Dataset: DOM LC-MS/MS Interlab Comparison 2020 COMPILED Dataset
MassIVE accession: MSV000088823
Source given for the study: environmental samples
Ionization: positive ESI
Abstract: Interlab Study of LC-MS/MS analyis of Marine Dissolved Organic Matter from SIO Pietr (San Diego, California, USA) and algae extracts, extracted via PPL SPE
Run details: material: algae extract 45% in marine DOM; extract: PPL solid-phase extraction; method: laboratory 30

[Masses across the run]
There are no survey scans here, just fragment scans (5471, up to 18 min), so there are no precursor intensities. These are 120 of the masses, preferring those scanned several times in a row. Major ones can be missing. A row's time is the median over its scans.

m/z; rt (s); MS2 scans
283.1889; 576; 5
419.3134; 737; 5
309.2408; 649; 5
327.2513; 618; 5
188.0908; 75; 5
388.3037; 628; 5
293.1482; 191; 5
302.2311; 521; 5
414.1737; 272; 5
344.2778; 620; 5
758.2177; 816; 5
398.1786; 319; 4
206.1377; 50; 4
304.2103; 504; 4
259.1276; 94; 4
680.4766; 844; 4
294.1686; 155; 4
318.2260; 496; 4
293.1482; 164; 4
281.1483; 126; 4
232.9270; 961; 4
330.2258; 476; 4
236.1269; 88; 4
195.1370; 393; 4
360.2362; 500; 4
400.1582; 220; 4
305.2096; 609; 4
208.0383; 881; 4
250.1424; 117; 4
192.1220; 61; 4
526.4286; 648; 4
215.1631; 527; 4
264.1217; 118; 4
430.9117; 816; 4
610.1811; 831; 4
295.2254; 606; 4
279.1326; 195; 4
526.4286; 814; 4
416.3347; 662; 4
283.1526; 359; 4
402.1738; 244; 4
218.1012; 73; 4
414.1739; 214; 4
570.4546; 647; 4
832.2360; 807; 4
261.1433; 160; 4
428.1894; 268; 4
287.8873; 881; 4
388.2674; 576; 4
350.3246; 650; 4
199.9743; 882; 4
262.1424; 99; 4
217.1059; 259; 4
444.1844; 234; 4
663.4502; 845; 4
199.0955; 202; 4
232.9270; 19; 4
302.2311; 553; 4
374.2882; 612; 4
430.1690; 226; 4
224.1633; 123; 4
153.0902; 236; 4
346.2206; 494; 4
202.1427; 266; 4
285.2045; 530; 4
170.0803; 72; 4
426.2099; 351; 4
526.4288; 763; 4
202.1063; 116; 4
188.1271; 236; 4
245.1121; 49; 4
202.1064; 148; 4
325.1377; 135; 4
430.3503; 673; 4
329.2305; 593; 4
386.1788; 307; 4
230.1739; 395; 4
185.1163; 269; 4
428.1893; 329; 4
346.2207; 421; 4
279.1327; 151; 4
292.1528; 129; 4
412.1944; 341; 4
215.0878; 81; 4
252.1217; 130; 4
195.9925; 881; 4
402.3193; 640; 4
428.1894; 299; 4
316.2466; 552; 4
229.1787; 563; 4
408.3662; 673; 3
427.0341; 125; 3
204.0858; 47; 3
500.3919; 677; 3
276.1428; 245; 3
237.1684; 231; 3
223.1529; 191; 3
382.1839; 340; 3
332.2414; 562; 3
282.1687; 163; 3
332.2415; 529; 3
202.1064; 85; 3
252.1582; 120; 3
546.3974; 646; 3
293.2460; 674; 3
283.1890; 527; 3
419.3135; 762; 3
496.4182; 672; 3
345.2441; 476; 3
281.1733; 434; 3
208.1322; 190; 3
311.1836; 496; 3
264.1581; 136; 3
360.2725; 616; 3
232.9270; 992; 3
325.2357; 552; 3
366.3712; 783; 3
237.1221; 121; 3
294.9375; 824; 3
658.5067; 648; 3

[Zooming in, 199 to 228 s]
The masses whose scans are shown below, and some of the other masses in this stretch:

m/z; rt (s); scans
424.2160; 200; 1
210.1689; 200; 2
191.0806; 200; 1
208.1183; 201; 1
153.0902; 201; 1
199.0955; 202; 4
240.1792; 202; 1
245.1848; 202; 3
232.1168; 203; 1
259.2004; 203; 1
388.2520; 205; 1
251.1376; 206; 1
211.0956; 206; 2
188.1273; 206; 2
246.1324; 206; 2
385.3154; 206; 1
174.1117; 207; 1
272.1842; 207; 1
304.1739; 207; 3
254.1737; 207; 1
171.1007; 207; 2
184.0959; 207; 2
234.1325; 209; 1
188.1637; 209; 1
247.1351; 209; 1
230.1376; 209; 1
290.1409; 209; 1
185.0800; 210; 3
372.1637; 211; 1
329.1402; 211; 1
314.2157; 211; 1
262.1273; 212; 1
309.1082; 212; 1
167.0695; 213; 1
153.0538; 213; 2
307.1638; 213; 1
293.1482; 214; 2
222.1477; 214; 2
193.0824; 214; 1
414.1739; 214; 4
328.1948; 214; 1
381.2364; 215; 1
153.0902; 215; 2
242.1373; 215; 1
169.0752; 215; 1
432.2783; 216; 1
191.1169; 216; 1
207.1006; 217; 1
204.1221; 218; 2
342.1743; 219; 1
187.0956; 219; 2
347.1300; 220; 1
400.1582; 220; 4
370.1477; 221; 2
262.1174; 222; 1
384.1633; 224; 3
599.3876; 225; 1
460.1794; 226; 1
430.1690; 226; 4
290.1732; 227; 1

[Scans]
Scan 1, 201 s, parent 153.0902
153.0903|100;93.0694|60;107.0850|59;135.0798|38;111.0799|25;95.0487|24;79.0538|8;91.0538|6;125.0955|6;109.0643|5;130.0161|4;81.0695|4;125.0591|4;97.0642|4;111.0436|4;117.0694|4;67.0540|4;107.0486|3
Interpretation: Ion formula C9H13O2+; adduct and structure open. May be an in-source fragment. Estimated probability 1.00.
Fragment ions:
  67.0540 = C5H7+ (C4H6O2 lost)
  79.0538 = C6H7+ (C3H6O2 lost)
  81.0695 = C6H9+ (C3H4O2 lost)
  91.0538 = C7H7+ (C2H6O2 lost)
  93.0694 = C7H9+ (C2H4O2 lost)
  95.0487 = C6H7O+ (C3H6O lost)
  97.0642 = C6H9O+ (C3H4O lost)
  107.0486 = C7H7O+ (C2H6O lost)
  107.0850 = C8H11+ (CH2O2 lost)
  109.0643 = C7H9O+ (C2H4O lost)
  111.0436 = C6H7O2+ (C3H6 lost)
  111.0799 = C7H11O+ (C2H2O lost)
  117.0694 = C9H9+ (2 H2O lost)
  125.0591 = C7H9O2+ (C2H4 lost)
  125.0955 = C8H13O+ (CO lost)
  135.0798 = C9H11O+ (H2O lost)
  153.0903 = precursor

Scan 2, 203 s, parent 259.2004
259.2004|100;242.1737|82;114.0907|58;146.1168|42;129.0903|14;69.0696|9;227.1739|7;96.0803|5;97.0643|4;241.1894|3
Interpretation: C13H27N2O3+; most likely C13H26N2O3 as [M+H]+. No structure assigned. Estimated probability 0.99.
Fragment ions:
  69.0696 = C5H9+
  96.0803 = C6H10N+
  97.0643 = C6H9O+
  114.0907 = C6H12NO+
  129.0903 = C7H13O2+
  146.1168 = C7H16NO2+
  227.1739 = C12H23N2O2+ (CH4O lost)
  242.1737 = C13H24NO3+ (NH3 lost)
  259.2004 = precursor
Chance of each structure for C13H26N2O3 [M+H]+:
  methyl 6-(6-aminohexanoylamino)hexanoate, COC(=O)CCCCCNC(=O)CCCCCN (in silico) 0.21
  something else 0.79

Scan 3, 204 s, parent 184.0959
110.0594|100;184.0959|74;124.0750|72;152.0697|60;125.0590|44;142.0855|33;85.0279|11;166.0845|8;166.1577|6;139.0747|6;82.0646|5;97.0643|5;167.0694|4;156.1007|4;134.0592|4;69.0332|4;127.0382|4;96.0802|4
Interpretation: C9H14NO3+; most likely C9H13NO3 as [M+H]+. No structure assigned. Estimated probability 0.79.
Fragment ions:
  69.0332 = C4H5O+
  82.0646 = C5H8N+
  85.0279 = C4H5O2+ (C5H9NO lost)
  97.0643 = C6H9O+ (C3H5NO2 lost)
  110.0594 = C6H8NO+ (C3H6O2 lost)
  124.0750 = C7H10NO+ (C2H4O2 lost)
  125.0590 = C7H9O2+ (C2H5NO lost)
  134.0592 = C8H8NO+
  139.0747 = C8H11O2+ (CH3NO lost)
  142.0855 = C7H12NO2+ (C2H2O lost)
  152.0697 = C8H10NO2+ (CH4O lost)
  156.1007 = C8H14NO2+ (CO lost)
  166.0845 = C9H12NO2+ (H2O lost)
  167.0694 = C9H11O3+ (NH3 lost)
  184.0959 = precursor

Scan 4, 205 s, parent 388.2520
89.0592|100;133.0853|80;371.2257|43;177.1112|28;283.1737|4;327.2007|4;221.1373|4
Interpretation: [M+NH4]+ of C16H34O9: Octaethylene glycol, OCCOCCOCCOCCOCCOCCOCCOCCO. Estimated probability 0.92. Likely class: Organooxygen compounds.
Fragment ions:
  89.0592 = C4H9O2+
  133.0853 = C6H13O3+
  177.1112 = C8H17O4+
  283.1737 = C12H27O7+
  371.2257 = C16H35O9+ (NH3 lost)
Chance of each structure for C16H34O9 [M+NH4]+:
  Octaethylene glycol, OCCOCCOCCOCCOCCOCCOCCOCCO 0.92
  something else 0.08

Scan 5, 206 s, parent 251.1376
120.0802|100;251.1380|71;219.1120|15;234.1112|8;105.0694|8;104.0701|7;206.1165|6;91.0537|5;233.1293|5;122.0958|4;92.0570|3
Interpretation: Ion formula C13H19N2O3+; adduct and structure open. Estimated probability 1.00.
Fragment ions:
  91.0537 = C7H7+
  104.0701 = C4H10NO2+
  105.0694 = C8H9+
  120.0802 = C8H10N+
  122.0958 = C8H12N+
  206.1165 = C12H16NO2+ (CH3NO lost)
  219.1120 = C12H15N2O2+ (CH4O lost)
  234.1112 = C13H16NO3+ (NH3 lost)
  251.1380 = precursor

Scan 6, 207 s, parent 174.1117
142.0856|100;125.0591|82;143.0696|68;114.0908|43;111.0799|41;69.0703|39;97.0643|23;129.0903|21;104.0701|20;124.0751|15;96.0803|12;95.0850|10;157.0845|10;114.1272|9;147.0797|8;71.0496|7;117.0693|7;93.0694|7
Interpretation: C8H16NO3+; most likely C8H15NO3 as [M+H]+. No structure assigned. Estimated probability 0.87.
Fragment ions:
  69.0703 = C5H9+
  71.0496 = C4H7O+
  93.0694 = C7H9+
  95.0850 = C7H11+ (CH5NO3 lost)
  96.0803 = C6H10N+ (C2H6O3 lost)
  97.0643 = C6H9O+ (C2H7NO2 lost)
  104.0701 = C4H10NO2+ (C4H6O lost)
  111.0799 = C7H11O+ (CH5NO2 lost)
  114.0908 = C6H12NO+ (C2H4O2 lost)
  124.0751 = C7H10NO+
  125.0591 = C7H9O2+
  129.0903 = C7H13O2+ (CH3NO lost)
  142.0856 = C7H12NO2+ (CH4O lost)
  143.0696 = C7H11O3+ (CH5N lost)
  157.0845 = C8H13O3+ (NH3 lost)

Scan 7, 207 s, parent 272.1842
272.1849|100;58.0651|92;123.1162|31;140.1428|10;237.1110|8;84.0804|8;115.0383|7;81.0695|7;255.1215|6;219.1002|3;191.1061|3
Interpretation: C14H26NO4+; most likely C14H25NO4 as [M+H]+. No structure assigned. Estimated probability 0.94. Likely class: Fatty Acyls.
Fragment ions:
  58.0651 = C3H8N+
  81.0695 = C6H9+
  84.0804 = C5H10N+
  115.0383 = C5H7O3+
  123.1162 = C9H15+
  140.1428 = C9H18N+
  272.1849 = precursor
Chance of each structure for C14H25NO4 [M+H]+:
  COC(=O)CCC(=O)OC1CC(C)(C)NC(C)(C)C1 0.25
  CC1(C)CC(OC(=O)CCCC(=O)O)CC(C)(C)N1 0.23
  CC(CC(=O)OC1CC(C)(C)NC(C)(C)C1)C(=O)O 0.04
  something else 0.48

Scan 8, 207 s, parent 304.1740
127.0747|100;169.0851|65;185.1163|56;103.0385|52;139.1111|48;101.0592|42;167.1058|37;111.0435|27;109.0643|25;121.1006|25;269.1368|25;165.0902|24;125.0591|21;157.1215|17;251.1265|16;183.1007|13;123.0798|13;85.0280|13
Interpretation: Ion formula C14H26NO6+; adduct and structure open. Estimated probability 1.00.
Fragment ions:
  85.0280 = C4H5O2+
  101.0592 = C5H9O2+
  103.0385 = C4H7O3+
  109.0643 = C7H9O+
  111.0435 = C6H7O2+
  121.1006 = C9H13+
  123.0798 = C8H11O+
  125.0591 = C7H9O2+
  127.0747 = C7H11O2+
  139.1111 = C9H15O+
  157.1215 = C9H17O2+
  165.0902 = C10H13O2+
  167.1058 = C10H15O2+
  169.0851 = C9H13O3+
  183.1007 = C10H15O3+
  185.1163 = C10H17O3+
  251.1265 = C14H19O4+ (2 H2O + NH3 lost)
  269.1368 = C14H21O5+ (H2O + NH3 lost)

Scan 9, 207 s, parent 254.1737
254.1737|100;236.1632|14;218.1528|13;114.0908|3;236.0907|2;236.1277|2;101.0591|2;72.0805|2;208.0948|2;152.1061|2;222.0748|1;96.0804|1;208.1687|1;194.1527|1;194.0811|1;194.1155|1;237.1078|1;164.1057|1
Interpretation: C14H24NO3+; most likely C14H23NO3 as [M+H]+. No structure assigned. Estimated probability 0.83.
Fragment ions:
  72.0805 = C4H10N+
  96.0804 = C6H10N+
  101.0591 = C5H9O2+
  114.0908 = C6H12NO+
  152.1061 = C9H14NO+
  164.1057 = C10H14NO+ (C4H10O2 lost)
  194.1527 = C12H20NO+ (C2H4O2 lost)
  208.1687 = C13H22NO+ (CH2O2 lost)
  218.1528 = C14H20NO+ (2 H2O lost)
  236.1632 = C14H22NO2+ (H2O lost)
  254.1737 = precursor

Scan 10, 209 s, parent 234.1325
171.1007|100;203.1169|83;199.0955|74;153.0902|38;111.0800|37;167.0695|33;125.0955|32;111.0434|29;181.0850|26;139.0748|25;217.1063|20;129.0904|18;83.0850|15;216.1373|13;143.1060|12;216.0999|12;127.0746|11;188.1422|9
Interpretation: C10H20NO5+; most likely C10H16O5 as [M+NH4]+. No structure assigned. Estimated probability 0.99.
Fragment ions:
  83.0850 = C6H11+
  111.0434 = C6H7O2+
  111.0800 = C7H11O+
  125.0955 = C8H13O+
  127.0746 = C7H11O2+
  129.0904 = C7H13O2+
  139.0748 = C8H11O2+
  143.1060 = C8H15O2+ (C2H5NO3 lost)
  153.0902 = C9H13O2+
  167.0695 = C9H11O3+
  171.1007 = C9H15O3+ (CH5NO2 lost)
  181.0850 = C10H13O3+ (2 H2O + NH3 lost)
  199.0955 = C10H15O4+ (H2O + NH3 lost)
  217.1063 = C10H17O5+ (NH3 lost)

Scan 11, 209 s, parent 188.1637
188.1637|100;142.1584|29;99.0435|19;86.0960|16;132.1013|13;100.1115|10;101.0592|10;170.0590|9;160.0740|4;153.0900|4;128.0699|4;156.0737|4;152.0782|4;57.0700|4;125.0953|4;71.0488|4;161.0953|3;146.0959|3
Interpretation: C10H22NO2+; most likely C10H21NO2 as [M+H]+. No structure assigned. Estimated probability 0.99. Likely class: Carboxylic acids and derivatives.
Fragment ions:
  57.0700 = C4H9+
  71.0488 = C4H7O+
  86.0960 = C5H12N+
  99.0435 = C5H7O2+
  100.1115 = C6H14N+ (C4H8O2 lost)
  101.0592 = C5H9O2+ (C5H13N lost)
  125.0953 = C8H13O+
  132.1013 = C6H14NO2+ (C4H8 lost)
  142.1584 = C9H20N+ (CH2O2 lost)
  188.1637 = precursor
Chance of each structure for C10H21NO2 [M+H]+:
  2-(dibutylamino)acetic acid, CCCCN(CCCC)CC(=O)O 0.10
  something else 0.90

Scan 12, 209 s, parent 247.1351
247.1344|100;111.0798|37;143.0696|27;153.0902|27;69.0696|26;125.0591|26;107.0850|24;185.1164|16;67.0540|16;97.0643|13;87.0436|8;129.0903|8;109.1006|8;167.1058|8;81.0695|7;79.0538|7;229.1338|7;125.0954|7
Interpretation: Ranked ion formulas (unconfirmed): C12H23O3S+ 0.90. If C12H23O3S+: fragments: 185.1164 C10H17O3+, 167.1058 C10H15O2+, 153.0902 C9H13O2+, 143.0696 C7H11O3+, 129.0903 C7H13O2+, 125.0954 C8H13O+, 125.0591 C7H9O2+, 111.0798 C7H11O+, 109.1006 C8H13+, 107.0850 C8H11+, 97.0643 C6H9O+, 87.0436 C4H7O2+, 81.0695 C6H9+, 79.0538 C6H7+, 69.0696 C5H9+, 67.0540 C5H7+. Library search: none.

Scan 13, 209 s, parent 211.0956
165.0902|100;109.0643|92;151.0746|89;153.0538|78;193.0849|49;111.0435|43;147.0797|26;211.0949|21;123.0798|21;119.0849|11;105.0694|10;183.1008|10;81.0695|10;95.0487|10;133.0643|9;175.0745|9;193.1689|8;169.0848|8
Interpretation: Ion formula C11H15O4+; adduct and structure open. Estimated probability 1.00.
Fragment ions:
  81.0695 = C6H9+
  95.0487 = C6H7O+
  105.0694 = C8H9+
  109.0643 = C7H9O+
  111.0435 = C6H7O2+
  119.0849 = C9H11+ (C2H4O4 lost)
  123.0798 = C8H11O+ (C3H4O3 lost)
  133.0643 = C9H9O+ (C2H6O3 lost)
  147.0797 = C10H11O+ (CH2O2 + H2O lost)
  151.0746 = C9H11O2+ (C2H4O2 lost)
  153.0538 = C8H9O3+ (C3H6O lost)
  165.0902 = C10H13O2+ (CH2O2 lost)
  169.0848 = C9H13O3+ (C2H2O lost)
  175.0745 = C11H11O2+ (2 H2O lost)
  183.1008 = C10H15O3+ (CO lost)
  193.0849 = C11H13O3+ (H2O lost)
  211.0949 = precursor

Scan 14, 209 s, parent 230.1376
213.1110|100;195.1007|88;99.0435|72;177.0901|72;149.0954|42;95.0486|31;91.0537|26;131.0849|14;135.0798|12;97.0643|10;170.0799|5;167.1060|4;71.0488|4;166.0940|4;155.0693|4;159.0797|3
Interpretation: C11H20NO4+; most likely C11H16O4 as [M+NH4]+. No structure assigned. Estimated probability 0.95.
Fragment ions:
  91.0537 = C7H7+
  95.0486 = C6H7O+
  97.0643 = C6H9O+
  99.0435 = C5H7O2+
  131.0849 = C10H11+
  135.0798 = C9H11O+
  149.0954 = C10H13O+
  167.1060 = C10H15O2+ (CH5NO2 lost)
  170.0799 = C8H12NO3+ (C3H8O lost)
  177.0901 = C11H13O2+ (2 H2O + NH3 lost)
  195.1007 = C11H15O3+ (H2O + NH3 lost)
  213.1110 = C11H17O4+ (NH3 lost)
Chance of each structure for C11H16O4 [M+NH4]+:
  1-(2-methyl-5-oxooxolan-2-yl)hexane-2,5-dione, CC(=O)CCC(=O)CC1(C)CCC(=O)O1 0.27
  something else 0.73

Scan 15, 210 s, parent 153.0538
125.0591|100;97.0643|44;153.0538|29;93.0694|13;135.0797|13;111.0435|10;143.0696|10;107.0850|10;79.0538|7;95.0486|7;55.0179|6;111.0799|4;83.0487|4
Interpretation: Ion formula C8H9O3+; adduct and structure open. Estimated probability 1.00.
Fragment ions:
  55.0179 = C3H3O+ (C5H6O2 lost)
  79.0538 = C6H7+ (C2H2O3 lost)
  95.0486 = C6H7O+ (C2H2O2 lost)
  97.0643 = C6H9O+ (C2O2 lost)
  111.0435 = C6H7O2+ (C2H2O lost)
  125.0591 = C7H9O2+ (CO lost)
  153.0538 = precursor

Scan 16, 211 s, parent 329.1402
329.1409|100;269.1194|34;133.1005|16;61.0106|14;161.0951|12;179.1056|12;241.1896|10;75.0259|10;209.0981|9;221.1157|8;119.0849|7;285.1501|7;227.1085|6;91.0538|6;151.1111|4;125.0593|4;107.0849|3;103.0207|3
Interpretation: Precursor loses CO2 to 285.1501, C2H4O2 to 269.1194. Ranked ion formulas (unconfirmed): C16H25O5S+ 0.79. If right, neutral C16H24O5S, [M+H]+. If C16H25O5S+: assigned product ions: 285.1501 C15H25O3S+, 269.1194 C14H21O3S+, 227.1085 C12H19O2S+, 221.1157 C13H17O3+, 209.0981 C12H17OS+, 179.1056 C11H15O2+, 161.0951 C11H13O+, 151.1111 C10H15O+, 133.1005 C10H13+, 125.0593 C7H9O2+, 119.0849 C9H11+, 107.0849 C8H11+, 103.0207 C4H7OS+, 91.0538 C7H7+, 75.0259 C3H7S+, 61.0106 C2H5S+. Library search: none.

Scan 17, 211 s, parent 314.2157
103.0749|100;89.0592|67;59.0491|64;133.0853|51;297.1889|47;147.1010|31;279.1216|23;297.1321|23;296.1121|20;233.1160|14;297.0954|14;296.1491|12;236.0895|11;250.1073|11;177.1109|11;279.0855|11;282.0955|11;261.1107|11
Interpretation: C13H32NO7+; most likely C13H28O7 as [M+NH4]+. No structure assigned. Estimated probability 0.97.
Fragment ions:
  59.0491 = C3H7O+
  89.0592 = C4H9O2+
  103.0749 = C5H11O2+
  133.0853 = C6H13O3+
  147.1010 = C7H15O3+
  297.1889 = C13H29O7+ (NH3 lost)
Chance of each structure for C13H28O7 [M+NH4]+:
  hexaethylene glycol monomethyl ether, COCCOCCOCCOCCOCCOCCO 0.46
  something else 0.54

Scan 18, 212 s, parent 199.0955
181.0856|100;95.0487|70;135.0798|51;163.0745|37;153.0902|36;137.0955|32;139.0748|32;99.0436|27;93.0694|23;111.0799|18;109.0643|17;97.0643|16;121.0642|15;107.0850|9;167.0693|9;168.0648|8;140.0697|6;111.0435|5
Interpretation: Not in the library, but it fragments like Loliolide (CC1(C)CC(O)CC2(C)OC(=O)C=C12) offset by +1.9793 = +O -CH2. Ion C10H15O4+, neutral C10H14O4. The link is tentative.
Fragment ions:
  93.0694 = C7H9+
  95.0487 = C6H7O+
  97.0643 = C6H9O+
  99.0436 = C5H7O2+
  107.0850 = C8H11+ (C2H4O4 lost)
  109.0643 = C7H9O+ (C3H6O3 lost)
  111.0435 = C6H7O2+ (C4H8O2 lost)
  111.0799 = C7H11O+ (C3H4O3 lost)
  121.0642 = C8H9O+ (C2H6O3 lost)
  135.0798 = C9H11O+ (CH2O2 + H2O lost)
  137.0955 = C9H13O+ (CH2O3 lost)
  139.0748 = C8H11O2+ (C2H4O2 lost)
  153.0902 = C9H13O2+ (CH2O2 lost)
  163.0745 = C10H11O2+ (2 H2O lost)
  181.0856 = C10H13O3+ (H2O lost)

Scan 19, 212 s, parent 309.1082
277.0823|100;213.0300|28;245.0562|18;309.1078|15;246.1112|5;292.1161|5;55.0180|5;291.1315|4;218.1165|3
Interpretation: Tentative composition C17H18NaO4+. This ion alone may not settle the call. Estimated probability 0.79.
Fragment ions:
  55.0180 = C3H3O+
  277.0823 = C16H14NaO3+ (CH4O lost)
  309.1078 = precursor

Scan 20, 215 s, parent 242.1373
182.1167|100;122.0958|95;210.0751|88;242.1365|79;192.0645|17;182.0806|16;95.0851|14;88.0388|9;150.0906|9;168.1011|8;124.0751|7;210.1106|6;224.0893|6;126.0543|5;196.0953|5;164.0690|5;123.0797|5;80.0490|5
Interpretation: C12H20NO4+; most likely C12H19NO4 as [M+H]+. No structure assigned. Estimated probability 0.83.
Fragment ions:
  80.0490 = C5H6N+
  88.0388 = C3H6NO2+
  95.0851 = C7H11+
  122.0958 = C8H12N+
  123.0797 = C8H11O+
  124.0751 = C7H10NO+
  126.0543 = C6H8NO2+
  150.0906 = C9H12NO+ (C3H8O3 lost)
  164.0690 = C9H10NO2+
  168.1011 = C9H14NO2+ (C3H6O2 lost)
  182.0806 = C9H12NO3+ (C3H8O lost)
  182.1167 = C10H16NO2+ (C2H4O2 lost)
  196.0953 = C10H14NO3+ (C2H6O lost)
  210.1106 = C11H16NO3+ (CH4O lost)
  242.1365 = precursor

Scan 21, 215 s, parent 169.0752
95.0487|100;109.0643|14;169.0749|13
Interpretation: Formula: undetermined. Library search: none.

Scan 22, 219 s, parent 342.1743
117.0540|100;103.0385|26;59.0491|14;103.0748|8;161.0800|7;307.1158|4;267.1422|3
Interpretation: Tentatively COC(=O)COCCOCCOCCOCCOCC(=O)O (C13H24O9, [M+NH4]+). Estimated probability 0.59. Likely class: Carboxylic acids and derivatives.
Fragment ions:
  59.0491 = C3H7O+
  103.0385 = C4H7O3+
  103.0748 = C5H11O2+
  117.0540 = C5H9O3+
  161.0800 = C7H13O4+
Chance of each structure for C13H24O9 [M+NH4]+:
  COC(=O)COCCOCCOCCOCCOCC(=O)O 0.59
  something else 0.41

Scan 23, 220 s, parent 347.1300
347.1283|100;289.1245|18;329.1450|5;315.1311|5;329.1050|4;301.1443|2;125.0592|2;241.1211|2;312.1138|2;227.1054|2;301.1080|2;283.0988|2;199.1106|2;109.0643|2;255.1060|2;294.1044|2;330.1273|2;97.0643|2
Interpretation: Comes out with scan 22, and together they fit one molecule, C13H24O9, as [M+NH4]+ there and [M+Na]+ here. So this ion is probably C13H24NaO9+.

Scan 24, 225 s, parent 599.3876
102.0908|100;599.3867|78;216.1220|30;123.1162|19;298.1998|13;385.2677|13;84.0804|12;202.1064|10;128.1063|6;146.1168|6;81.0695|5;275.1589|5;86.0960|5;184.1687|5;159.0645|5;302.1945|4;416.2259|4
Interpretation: Ranked ion formulas (unconfirmed): C31H55N2O9+ 0.57. If C31H55N2O9+: peaks explained: 416.2259 C20H34NO8+, 385.2677 C20H37N2O5+, 302.1945 C15H28NO5+, 298.1998 C16H28NO4+, 275.1589 C12H23N2O5+, 216.1220 C10H18NO4+, 202.1064 C9H16NO4+, 184.1687 C11H22NO+, 159.0645 C7H11O4+, 146.1168 C7H16NO2+, 128.1063 C7H14NO+, 123.1162 C9H15+, 102.0908 C5H12NO+, 86.0960 C5H12N+, 84.0804 C5H10N+, 81.0695 C6H9+. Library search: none.

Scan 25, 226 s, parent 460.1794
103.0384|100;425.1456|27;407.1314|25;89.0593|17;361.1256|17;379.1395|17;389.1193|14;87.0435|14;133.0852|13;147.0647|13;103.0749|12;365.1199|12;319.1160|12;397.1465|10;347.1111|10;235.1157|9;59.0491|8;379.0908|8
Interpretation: C20H30NO11+; most likely C20H26O11 as [M+NH4]+. No structure assigned. Estimated probability 0.88.
Fragment ions:
  59.0491 = C3H7O+
  87.0435 = C4H7O2+
  89.0593 = C4H9O2+
  103.0384 = C4H7O3+
  103.0749 = C5H11O2+
  133.0852 = C6H13O3+
  147.0647 = C6H11O4+
  235.1157 = C10H19O6+
  319.1160 = C17H19O6+
  347.1111 = C18H19O7+
  361.1256 = C19H21O7+
  397.1465 = C19H25O9+ (CH5NO2 lost)
  407.1314 = C20H23O9+ (2 H2O + NH3 lost)

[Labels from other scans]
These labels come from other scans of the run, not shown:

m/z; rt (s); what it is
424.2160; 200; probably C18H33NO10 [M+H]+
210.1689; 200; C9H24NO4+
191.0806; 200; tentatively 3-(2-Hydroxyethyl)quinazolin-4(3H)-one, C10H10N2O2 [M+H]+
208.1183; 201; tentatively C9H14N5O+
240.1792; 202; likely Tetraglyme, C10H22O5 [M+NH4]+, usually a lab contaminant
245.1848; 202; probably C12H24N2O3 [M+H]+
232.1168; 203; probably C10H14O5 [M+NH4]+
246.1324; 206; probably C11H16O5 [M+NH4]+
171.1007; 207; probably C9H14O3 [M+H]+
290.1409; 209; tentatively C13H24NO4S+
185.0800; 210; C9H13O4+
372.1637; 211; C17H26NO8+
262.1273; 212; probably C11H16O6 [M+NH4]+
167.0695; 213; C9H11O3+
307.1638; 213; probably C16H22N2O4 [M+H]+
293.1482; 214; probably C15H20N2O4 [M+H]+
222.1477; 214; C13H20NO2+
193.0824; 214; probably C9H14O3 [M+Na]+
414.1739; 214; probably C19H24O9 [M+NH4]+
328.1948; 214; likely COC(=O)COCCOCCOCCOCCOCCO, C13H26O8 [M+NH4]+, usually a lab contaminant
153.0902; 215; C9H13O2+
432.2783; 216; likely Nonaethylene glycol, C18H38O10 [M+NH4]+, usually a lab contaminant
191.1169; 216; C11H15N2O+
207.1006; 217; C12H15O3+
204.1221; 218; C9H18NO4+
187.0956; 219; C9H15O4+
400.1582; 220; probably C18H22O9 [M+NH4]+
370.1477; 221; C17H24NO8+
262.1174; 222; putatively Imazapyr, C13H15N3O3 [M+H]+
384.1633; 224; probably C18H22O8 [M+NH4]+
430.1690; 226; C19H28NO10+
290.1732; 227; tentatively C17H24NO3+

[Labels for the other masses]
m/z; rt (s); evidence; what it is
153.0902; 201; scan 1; C9H13O2+
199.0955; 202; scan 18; C10H15O4+
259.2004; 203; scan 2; probably C13H26N2O3 [M+H]+
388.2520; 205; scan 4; Octaethylene glycol, C16H34O9 [M+NH4]+, usually a lab contaminant
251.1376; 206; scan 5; C13H19N2O3+
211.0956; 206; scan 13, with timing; probably [M+H-H2O]+ of the molecule that gives 246.1324 (C11H16O5)
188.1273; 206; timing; probably [M+NH4]+ of the molecule that gives 171.1007 (C9H14O3)
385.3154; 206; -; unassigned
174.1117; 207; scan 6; probably C8H15NO3 [M+H]+
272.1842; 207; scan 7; probably C14H25NO4 [M+H]+
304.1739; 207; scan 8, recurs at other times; C14H26NO6+ (perhaps background, or a peak's tail)
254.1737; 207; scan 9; probably C14H23NO3 [M+H]+
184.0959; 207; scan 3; probably C9H13NO3 [M+H]+
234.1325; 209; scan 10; probably C10H16O5 [M+NH4]+
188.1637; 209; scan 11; probably C10H21NO2 [M+H]+
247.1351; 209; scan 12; unassigned
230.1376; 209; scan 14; probably C11H16O4 [M+NH4]+
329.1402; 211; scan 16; unassigned
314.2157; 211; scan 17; probably C13H28O7 [M+NH4]+
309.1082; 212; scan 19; tentatively C17H18NaO4+
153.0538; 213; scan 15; C8H9O3+
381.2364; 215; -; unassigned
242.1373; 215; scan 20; probably C12H19NO4 [M+H]+
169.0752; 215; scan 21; unassigned
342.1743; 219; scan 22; tentatively COC(=O)COCCOCCOCCOCCOCC(=O)O, C13H24O9 [M+NH4]+, usually a lab contaminant
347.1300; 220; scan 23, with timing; probably [M+Na]+ of the molecule that gives 342.1743 (tentatively COC(=O)COCCOCCOCCOCCOCC(=O)O), usually a lab contaminant
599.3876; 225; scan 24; unassigned
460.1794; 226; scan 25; probably C20H26O11 [M+NH4]+

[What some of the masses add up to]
- At 206 s, 2 masses probably come from one molecule, C11H16O5: 246.1324 [M+NH4]+ and 211.0956 [M+H-H2O]+.
- At 207 s, 2 masses probably come from one molecule, C9H14O3: 171.1007 [M+H]+ and 188.1273 [M+NH4]+.
- At 219 s, 2 masses probably come from one molecule, tentatively COC(=O)COCCOCCOCCOCCOCC(=O)O (C13H24O9), usually a lab contaminant: 342.1743 [M+NH4]+ and 347.1300 [M+Na]+.